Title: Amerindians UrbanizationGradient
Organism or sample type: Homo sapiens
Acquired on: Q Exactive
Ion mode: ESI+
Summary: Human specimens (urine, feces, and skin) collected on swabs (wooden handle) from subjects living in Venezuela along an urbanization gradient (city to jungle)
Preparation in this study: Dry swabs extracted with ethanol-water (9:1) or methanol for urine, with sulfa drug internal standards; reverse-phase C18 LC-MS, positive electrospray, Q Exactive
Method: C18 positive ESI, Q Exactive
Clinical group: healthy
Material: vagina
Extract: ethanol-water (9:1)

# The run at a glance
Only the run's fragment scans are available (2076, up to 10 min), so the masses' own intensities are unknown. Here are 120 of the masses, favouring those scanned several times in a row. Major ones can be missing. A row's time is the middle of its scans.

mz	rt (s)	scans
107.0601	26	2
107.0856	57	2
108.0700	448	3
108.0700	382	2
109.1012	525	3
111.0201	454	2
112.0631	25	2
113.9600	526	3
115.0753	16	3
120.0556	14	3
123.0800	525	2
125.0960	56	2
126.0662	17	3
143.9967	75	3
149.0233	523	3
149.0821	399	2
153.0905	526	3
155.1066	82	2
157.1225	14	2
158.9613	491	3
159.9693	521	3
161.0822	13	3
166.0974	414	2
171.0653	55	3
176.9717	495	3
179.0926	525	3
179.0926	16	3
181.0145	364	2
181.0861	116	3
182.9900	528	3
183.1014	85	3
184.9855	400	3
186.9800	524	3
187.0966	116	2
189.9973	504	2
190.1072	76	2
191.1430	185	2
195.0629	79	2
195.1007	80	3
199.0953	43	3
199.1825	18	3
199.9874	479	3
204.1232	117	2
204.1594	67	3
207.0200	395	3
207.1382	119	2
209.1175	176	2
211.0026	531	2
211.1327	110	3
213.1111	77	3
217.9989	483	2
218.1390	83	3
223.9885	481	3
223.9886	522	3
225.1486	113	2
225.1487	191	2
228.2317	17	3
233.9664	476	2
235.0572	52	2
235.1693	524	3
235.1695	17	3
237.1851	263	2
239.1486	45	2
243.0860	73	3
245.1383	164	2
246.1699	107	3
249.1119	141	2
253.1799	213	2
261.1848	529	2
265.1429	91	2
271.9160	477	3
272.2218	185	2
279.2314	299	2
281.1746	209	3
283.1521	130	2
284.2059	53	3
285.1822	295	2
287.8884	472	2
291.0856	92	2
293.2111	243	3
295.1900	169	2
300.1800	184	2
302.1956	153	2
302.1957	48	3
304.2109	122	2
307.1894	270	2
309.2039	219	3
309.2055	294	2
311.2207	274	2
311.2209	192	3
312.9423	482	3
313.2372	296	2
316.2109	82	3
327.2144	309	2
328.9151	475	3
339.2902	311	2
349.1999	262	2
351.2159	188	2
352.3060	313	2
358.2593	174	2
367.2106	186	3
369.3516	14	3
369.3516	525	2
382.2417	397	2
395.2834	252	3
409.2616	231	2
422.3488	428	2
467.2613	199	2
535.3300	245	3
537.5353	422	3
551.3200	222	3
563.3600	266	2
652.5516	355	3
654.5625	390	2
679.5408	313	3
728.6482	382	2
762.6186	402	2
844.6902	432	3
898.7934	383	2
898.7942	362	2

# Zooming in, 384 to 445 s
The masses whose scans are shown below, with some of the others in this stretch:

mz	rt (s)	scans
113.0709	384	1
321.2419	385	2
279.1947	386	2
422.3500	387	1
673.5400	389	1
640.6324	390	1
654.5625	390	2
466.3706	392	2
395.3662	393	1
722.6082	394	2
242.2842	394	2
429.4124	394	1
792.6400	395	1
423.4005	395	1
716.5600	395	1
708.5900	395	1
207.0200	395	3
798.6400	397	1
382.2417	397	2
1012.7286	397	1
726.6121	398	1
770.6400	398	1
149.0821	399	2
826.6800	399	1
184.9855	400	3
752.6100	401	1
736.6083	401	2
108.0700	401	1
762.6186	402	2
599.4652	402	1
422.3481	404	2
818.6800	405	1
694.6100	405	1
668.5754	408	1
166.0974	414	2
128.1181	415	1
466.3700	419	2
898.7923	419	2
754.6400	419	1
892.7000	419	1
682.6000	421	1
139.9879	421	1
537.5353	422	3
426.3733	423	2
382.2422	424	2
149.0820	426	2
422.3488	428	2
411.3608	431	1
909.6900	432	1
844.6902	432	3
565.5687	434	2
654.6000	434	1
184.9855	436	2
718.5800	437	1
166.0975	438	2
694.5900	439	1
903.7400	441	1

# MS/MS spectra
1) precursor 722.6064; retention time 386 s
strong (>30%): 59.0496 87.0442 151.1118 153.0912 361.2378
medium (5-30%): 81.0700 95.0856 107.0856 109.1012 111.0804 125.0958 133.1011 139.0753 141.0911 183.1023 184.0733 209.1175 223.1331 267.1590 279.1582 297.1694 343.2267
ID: Low-mass fragments fit 109.1012 C8H13+, 107.0856 C8H11+, 95.0856 C7H11+, 87.0442 C4H7O2+, 81.0700 C6H9+, 59.0496 C3H7O+. Formula candidates: C47H80NO4+ 0.45. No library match.

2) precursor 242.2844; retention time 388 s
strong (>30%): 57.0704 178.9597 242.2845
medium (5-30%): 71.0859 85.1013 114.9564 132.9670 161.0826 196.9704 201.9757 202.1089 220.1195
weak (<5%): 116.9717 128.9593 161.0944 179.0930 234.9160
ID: Ion formula C16H36N+; adduct and structure open. Possibly formed in the source.

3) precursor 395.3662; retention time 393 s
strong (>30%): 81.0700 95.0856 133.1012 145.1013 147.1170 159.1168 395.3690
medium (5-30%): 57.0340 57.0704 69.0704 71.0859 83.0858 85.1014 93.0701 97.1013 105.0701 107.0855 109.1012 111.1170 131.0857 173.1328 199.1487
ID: Likely formula C29H50O2 ([M+H-2H2O]+, ion C29H47+). Confidence 0.86. Class: Steroids and steroid derivatives.
Peaks:
- 395.3690 C29H47+ (precursor)
- 199.1487 C15H19+ loss of C14H28
- 173.1328 C13H17+
- 159.1168 C12H15+
- 147.1170 C11H15+
- 145.1013 C11H13+
- 131.0857 C10H11+
- 111.1170 C8H15+
- 109.1012 C8H13+
- 107.0855 C8H11+
- 105.0701 C8H9+
- 97.1013 C7H13+
- 95.0856 C7H11+
- 93.0701 C7H9+
- 85.1014 C6H13+
- 83.0858 C6H11+
- 81.0700 C6H9+
- 71.0859 C5H11+
- 69.0704 C5H9+
- 57.0704 C4H9+

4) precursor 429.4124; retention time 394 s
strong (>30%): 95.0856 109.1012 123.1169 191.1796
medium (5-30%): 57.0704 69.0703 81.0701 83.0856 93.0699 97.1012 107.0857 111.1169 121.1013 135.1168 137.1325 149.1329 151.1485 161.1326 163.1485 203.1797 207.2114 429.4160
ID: Likely formula C30H52O ([M+H]+, ion C30H53O+). This scan alone may not settle the call. Confidence 0.79.
Peaks:
- 207.2114 C15H27+
- 203.1797 C15H23+
- 191.1796 C14H23+
- 163.1485 C12H19+
- 161.1326 C12H17+
- 151.1485 C11H19+
- 149.1329 C11H17+
- 137.1325 C10H17+
- 135.1168 C10H15+
- 123.1169 C9H15+
- 111.1169 C8H15+
- 109.1012 C8H13+
- 107.0857 C8H11+
- 97.1012 C7H13+
- 95.0856 C7H11+
- 93.0699 C7H9+
- 83.0856 C6H11+
- 81.0701 C6H9+
- 69.0703 C5H9+
- 57.0704 C4H9+

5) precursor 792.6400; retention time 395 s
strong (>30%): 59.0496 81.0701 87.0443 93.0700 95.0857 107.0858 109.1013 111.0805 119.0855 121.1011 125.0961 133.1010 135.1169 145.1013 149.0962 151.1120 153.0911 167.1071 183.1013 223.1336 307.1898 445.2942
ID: Low-mass fragments fit 145.1013 C11H13+, 135.1169 C10H15+, 119.0855 C9H11+, 109.1013 C8H13+, 107.0858 C8H11+, 95.0857 C7H11+, 93.0700 C7H9+, 87.0443 C4H7O2+, 81.0701 C6H9+, 59.0496 C3H7O+. No formula scored well. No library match.

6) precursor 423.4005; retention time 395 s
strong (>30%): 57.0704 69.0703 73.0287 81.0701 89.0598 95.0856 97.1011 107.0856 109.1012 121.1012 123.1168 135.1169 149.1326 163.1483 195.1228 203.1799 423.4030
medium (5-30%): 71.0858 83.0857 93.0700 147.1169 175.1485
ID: Ion formula probably C31H51+. This scan alone may not settle the call. Confidence 0.89.
Peaks:
- 423.4030 C31H51+ (precursor)
- 203.1799 C15H23+
- 175.1485 C13H19+
- 163.1483 C12H19+
- 149.1326 C11H17+
- 147.1169 C11H15+
- 135.1169 C10H15+
- 123.1168 C9H15+
- 109.1012 C8H13+
- 107.0856 C8H11+
- 97.1011 C7H13+
- 95.0856 C7H11+
- 93.0700 C7H9+
- 83.0857 C6H11+
- 81.0701 C6H9+
- 71.0858 C5H11+
- 69.0703 C5H9+
- 57.0704 C4H9+

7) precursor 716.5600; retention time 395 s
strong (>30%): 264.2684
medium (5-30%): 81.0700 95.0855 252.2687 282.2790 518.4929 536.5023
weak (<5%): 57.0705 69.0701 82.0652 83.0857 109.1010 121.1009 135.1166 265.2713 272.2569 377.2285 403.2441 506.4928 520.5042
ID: Formula candidates: C40H79NO7P+ 0.75. If right, neutral C40H78NO7P, [M+H]+. If C40H79NO7P+: peaks explained: 536.5023 C34H66NO3+, 518.4929 C34H64NO2+, 282.2790 C18H36NO+, 264.2684 C18H34N+, 252.2687 C17H34N+, 95.0855 C7H11+, 81.0700 C6H9+. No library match. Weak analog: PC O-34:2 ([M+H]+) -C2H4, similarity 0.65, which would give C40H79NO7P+.

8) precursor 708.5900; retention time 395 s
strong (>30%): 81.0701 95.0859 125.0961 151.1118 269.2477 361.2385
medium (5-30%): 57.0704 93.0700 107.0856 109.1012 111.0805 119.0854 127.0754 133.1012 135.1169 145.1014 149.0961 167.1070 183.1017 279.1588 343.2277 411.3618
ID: Low-mass fragments fit 145.1014 C11H13+, 135.1169 C10H15+, 119.0854 C9H11+, 109.1012 C8H13+, 107.0856 C8H11+, 95.0859 C7H11+, 93.0700 C7H9+, 81.0701 C6H9+, 57.0704 C4H9+. Formula candidates: C46H78NO4+ 0.26. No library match.

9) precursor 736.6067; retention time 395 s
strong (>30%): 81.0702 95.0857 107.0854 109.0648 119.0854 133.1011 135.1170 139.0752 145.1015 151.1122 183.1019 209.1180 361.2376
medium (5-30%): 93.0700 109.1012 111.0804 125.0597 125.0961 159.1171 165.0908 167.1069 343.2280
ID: Ion formula probably C42H83NNaO7+. Another ion of the same compound would help confirm this. Confidence 0.55.
Peaks:
- 343.2280 C22H31O3+
- 209.1180 C12H17O3+
- 183.1019 C10H15O3+
- 167.1069 C10H15O2+
- 165.0908 C10H13O2+
- 159.1171 C12H15+
- 151.1122 C10H15O+
- 145.1015 C11H13+
- 139.0752 C8H11O2+
- 135.1170 C10H15+
- 125.0597 C7H9O2+
- 119.0854 C9H11+
- 111.0804 C7H11O+
- 109.1012 C8H13+
- 109.0648 C7H9O+
- 107.0854 C8H11+
- 95.0857 C7H11+
- 93.0700 C7H9+
- 81.0702 C6H9+

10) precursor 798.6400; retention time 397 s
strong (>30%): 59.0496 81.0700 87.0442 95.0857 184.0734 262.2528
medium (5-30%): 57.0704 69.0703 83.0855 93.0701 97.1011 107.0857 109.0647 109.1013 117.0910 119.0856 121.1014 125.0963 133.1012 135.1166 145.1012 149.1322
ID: Low-mass fragments fit 149.1322 C11H17+, 145.1012 C11H13+, 135.1166 C10H15+, 119.0856 C9H11+, 109.1013 C8H13+, 107.0857 C8H11+, 97.1011 C7H13+, 95.0857 C7H11+, 93.0701 C7H9+, 87.0442 C4H7O2+, 83.0855 C6H11+, 81.0700 C6H9+, 69.0703 C5H9+, 59.0496 C3H7O+, 57.0704 C4H9+. No formula scored well. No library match.

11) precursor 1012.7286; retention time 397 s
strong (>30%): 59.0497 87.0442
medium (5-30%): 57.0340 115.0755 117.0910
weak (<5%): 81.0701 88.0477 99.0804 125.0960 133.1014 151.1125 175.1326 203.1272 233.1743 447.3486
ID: Low-mass fragments fit 87.0442 C4H7O2+, 59.0497 C3H7O+, 57.0340 C3H5O+. No formula scored well. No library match.

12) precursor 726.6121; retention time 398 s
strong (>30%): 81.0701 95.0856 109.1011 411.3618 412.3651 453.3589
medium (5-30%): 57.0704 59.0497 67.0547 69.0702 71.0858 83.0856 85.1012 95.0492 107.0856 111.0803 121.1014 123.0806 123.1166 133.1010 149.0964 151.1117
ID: Low-mass fragments fit 123.1166 C9H15+, 109.1011 C8H13+, 107.0856 C8H11+, 95.0856 C7H11+, 85.1012 C6H13+, 83.0856 C6H11+, 81.0701 C6H9+, 71.0858 C5H11+, 69.0702 C5H9+, 67.0547 C5H7+, 59.0497 C3H7O+, 57.0704 C4H9+. No formula scored well. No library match.

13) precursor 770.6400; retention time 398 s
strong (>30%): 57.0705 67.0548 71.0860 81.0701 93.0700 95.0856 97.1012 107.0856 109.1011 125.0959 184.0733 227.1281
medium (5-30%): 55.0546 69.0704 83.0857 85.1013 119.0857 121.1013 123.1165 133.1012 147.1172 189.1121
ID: Low-mass fragments fit 147.1172 C11H15+, 123.1165 C9H15+, 119.0857 C9H11+, 109.1011 C8H13+, 107.0856 C8H11+, 97.1012 C7H13+, 95.0856 C7H11+, 93.0700 C7H9+, 85.1013 C6H13+, 83.0857 C6H11+, 81.0701 C6H9+, 71.0860 C5H11+, 69.0704 C5H9+, 67.0548 C5H7+, 57.0705 C4H9+, 55.0546 C4H7+. No formula scored well. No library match.

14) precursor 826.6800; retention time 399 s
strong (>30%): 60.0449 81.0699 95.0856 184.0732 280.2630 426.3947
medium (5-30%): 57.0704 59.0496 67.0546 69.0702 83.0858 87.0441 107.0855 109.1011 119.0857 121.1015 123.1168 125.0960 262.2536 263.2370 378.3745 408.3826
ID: Low-mass fragments fit 123.1168 C9H15+, 119.0857 C9H11+, 109.1011 C8H13+, 107.0855 C8H11+, 95.0856 C7H11+, 87.0441 C4H7O2+, 83.0858 C6H11+, 81.0699 C6H9+, 69.0702 C5H9+, 67.0546 C5H7+, 60.0449 C2H6NO+, 59.0496 C3H7O+, 57.0704 C4H9+. No formula scored well. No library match.

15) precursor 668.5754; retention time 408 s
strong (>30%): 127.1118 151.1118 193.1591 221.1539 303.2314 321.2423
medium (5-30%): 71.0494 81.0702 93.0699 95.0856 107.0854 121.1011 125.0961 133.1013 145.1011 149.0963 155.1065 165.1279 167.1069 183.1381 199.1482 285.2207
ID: Low-mass fragments fit 145.1011 C11H13+, 107.0854 C8H11+, 95.0856 C7H11+, 93.0699 C7H9+, 81.0702 C6H9+. Formula candidates: C40H79NO4P+ 0.09. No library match.

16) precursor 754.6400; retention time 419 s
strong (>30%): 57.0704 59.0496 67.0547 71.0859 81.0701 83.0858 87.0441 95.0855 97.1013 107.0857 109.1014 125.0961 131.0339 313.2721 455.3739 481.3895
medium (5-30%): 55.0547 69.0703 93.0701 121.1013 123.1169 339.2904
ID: Low-mass fragments fit 123.1169 C9H15+, 109.1014 C8H13+, 107.0857 C8H11+, 97.1013 C7H13+, 95.0855 C7H11+, 93.0701 C7H9+, 87.0441 C4H7O2+, 83.0858 C6H11+, 81.0701 C6H9+, 71.0859 C5H11+, 69.0703 C5H9+, 67.0547 C5H7+, 59.0496 C3H7O+, 57.0704 C4H9+, 55.0547 C4H7+. No formula scored well. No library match.

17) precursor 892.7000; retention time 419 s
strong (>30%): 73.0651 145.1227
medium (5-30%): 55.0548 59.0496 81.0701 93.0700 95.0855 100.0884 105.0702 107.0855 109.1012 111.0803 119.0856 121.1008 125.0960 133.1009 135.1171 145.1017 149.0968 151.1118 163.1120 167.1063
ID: Low-mass fragments fit 149.0968 C10H13O+, 145.1017 C11H13+, 135.1171 C10H15+, 119.0856 C9H11+, 109.1012 C8H13+, 107.0855 C8H11+, 105.0702 C8H9+, 95.0855 C7H11+, 93.0700 C7H9+, 81.0701 C6H9+, 59.0496 C3H7O+, 55.0548 C4H7+. No formula scored well. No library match.

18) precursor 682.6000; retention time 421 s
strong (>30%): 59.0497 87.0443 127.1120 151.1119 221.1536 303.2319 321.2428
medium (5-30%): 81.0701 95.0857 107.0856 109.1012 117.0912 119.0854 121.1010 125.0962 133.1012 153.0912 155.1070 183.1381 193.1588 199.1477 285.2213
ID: Formula candidates: C41H80NO6+ 0.54. If right, neutral C41H76O6, [M+NH4]+. If C41H80NO6+: peaks explained: 321.2428 C20H33O3+, 303.2319 C20H31O2+, 285.2213 C20H29O+, 221.1536 C14H21O2+, 199.1477 C15H19+, 193.1588 C13H21O+, 183.1381 C11H19O2+, 155.1070 C9H15O2+, 153.0912 C9H13O2+, 151.1119 C10H15O+, 127.1120 C8H15O+, 119.0854 C9H11+, 117.0912 C6H13O2+, 109.1012 C8H13+, 107.0856 C8H11+, 95.0857 C7H11+, 87.0443 C4H7O2+, 81.0701 C6H9+, 59.0497 C3H7O+. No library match.

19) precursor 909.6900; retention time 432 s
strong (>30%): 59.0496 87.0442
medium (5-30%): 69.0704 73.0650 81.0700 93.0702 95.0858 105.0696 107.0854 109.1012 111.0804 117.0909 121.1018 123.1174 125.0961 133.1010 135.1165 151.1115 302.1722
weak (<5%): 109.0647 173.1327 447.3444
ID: Low-mass fragments fit 135.1165 C10H15+, 123.1174 C9H15+, 109.1012 C8H13+, 107.0854 C8H11+, 105.0696 C8H9+, 95.0858 C7H11+, 93.0702 C7H9+, 87.0442 C4H7O2+, 81.0700 C6H9+, 69.0704 C5H9+, 59.0496 C3H7O+. No formula scored well. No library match.

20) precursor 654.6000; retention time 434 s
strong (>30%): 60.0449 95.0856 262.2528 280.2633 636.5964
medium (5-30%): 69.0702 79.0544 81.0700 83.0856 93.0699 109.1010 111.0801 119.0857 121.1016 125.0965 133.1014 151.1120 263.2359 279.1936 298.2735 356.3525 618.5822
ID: Likely formula C40H79NO5 ([M+H]+, ion C40H80NO5+). Confidence 0.96. Class: Sphingolipids.
Peaks:
- 636.5964 C40H78NO4+ loss of H2O
- 618.5822 C40H76NO3+ loss of 2 H2O
- 356.3525 C22H46NO2+
- 298.2735 C18H36NO2+
- 280.2633 C18H34NO+
- 263.2359 C18H31O+
- 262.2528 C18H32N+
- 151.1120 C10H15O+
- 119.0857 C9H11+
- 111.0801 C7H11O+
- 109.1010 C8H13+
- 95.0856 C7H11+
- 93.0699 C7H9+
- 83.0856 C6H11+
- 81.0700 C6H9+
- 79.0544 C6H7+
- 69.0702 C5H9+
- 60.0449 C2H6NO+

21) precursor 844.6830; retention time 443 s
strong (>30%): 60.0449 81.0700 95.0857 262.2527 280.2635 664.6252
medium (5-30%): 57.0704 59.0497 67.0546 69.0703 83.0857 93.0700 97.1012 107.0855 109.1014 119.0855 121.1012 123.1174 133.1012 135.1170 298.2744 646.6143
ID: Tentatively the lipid HexCer 42:1;O4 (C48H93NO10, [M+H]+). Confidence 0.61.
Peaks:
- 664.6252 C42H82NO4+ loss of C6H12O6
- 646.6143 C42H80NO3+ loss of C6H14O7
- 298.2744 C18H36NO2+
- 280.2635 C18H34NO+
- 262.2527 C18H32N+
- 135.1170 C10H15+
- 123.1174 C9H15+
- 119.0855 C9H11+
- 109.1014 C8H13+
- 107.0855 C8H11+
- 97.1012 C7H13+
- 95.0857 C7H11+
- 93.0700 C7H9+
- 83.0857 C6H11+
- 81.0700 C6H9+
- 69.0703 C5H9+
- 67.0546 C5H7+
- 60.0449 C2H6NO+
- 59.0497 C3H7O+
- 57.0704 C4H9+

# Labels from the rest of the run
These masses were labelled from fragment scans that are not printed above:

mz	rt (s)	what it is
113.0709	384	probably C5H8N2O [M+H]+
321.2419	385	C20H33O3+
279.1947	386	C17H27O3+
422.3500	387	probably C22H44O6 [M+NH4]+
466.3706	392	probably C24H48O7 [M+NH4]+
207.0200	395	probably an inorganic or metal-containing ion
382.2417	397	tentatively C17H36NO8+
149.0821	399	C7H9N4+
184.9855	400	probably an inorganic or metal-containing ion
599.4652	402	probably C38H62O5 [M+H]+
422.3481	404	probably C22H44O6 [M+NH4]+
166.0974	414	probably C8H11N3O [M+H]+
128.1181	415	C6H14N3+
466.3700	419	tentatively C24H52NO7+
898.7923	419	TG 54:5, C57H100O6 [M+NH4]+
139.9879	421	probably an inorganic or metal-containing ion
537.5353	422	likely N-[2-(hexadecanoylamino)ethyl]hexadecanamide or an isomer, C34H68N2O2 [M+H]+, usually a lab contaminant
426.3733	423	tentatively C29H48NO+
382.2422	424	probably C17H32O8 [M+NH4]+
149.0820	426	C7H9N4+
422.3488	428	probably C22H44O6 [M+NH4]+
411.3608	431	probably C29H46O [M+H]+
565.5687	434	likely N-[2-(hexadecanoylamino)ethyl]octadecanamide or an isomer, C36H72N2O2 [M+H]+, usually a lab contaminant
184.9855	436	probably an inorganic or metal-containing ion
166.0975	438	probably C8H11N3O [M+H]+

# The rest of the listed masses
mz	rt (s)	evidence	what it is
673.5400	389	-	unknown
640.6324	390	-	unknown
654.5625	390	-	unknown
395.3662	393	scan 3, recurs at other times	probably C29H50O2 [M+H-2H2O]+ (perhaps background, or a peak's tail)
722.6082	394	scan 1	unknown
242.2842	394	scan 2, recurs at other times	probably C16H36N+ (perhaps background, or a peak's tail)
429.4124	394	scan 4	probably C30H52O [M+H]+
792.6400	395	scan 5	unknown
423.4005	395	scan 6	tentatively C31H51+
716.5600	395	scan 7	unknown
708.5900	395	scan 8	unknown
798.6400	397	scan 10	unknown
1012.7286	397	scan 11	unknown
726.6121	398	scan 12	unknown
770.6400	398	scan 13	unknown
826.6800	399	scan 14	unknown
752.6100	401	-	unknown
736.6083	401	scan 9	tentatively C42H83NNaO7+
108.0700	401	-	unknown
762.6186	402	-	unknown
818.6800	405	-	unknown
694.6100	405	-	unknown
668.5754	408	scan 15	unknown
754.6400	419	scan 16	unknown
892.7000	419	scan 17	unknown
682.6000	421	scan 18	unknown
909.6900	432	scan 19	unknown
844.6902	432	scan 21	tentatively HexCer 42:1;O4, C48H93NO10 [M+H]+
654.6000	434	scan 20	probably C40H79NO5 [M+H]+
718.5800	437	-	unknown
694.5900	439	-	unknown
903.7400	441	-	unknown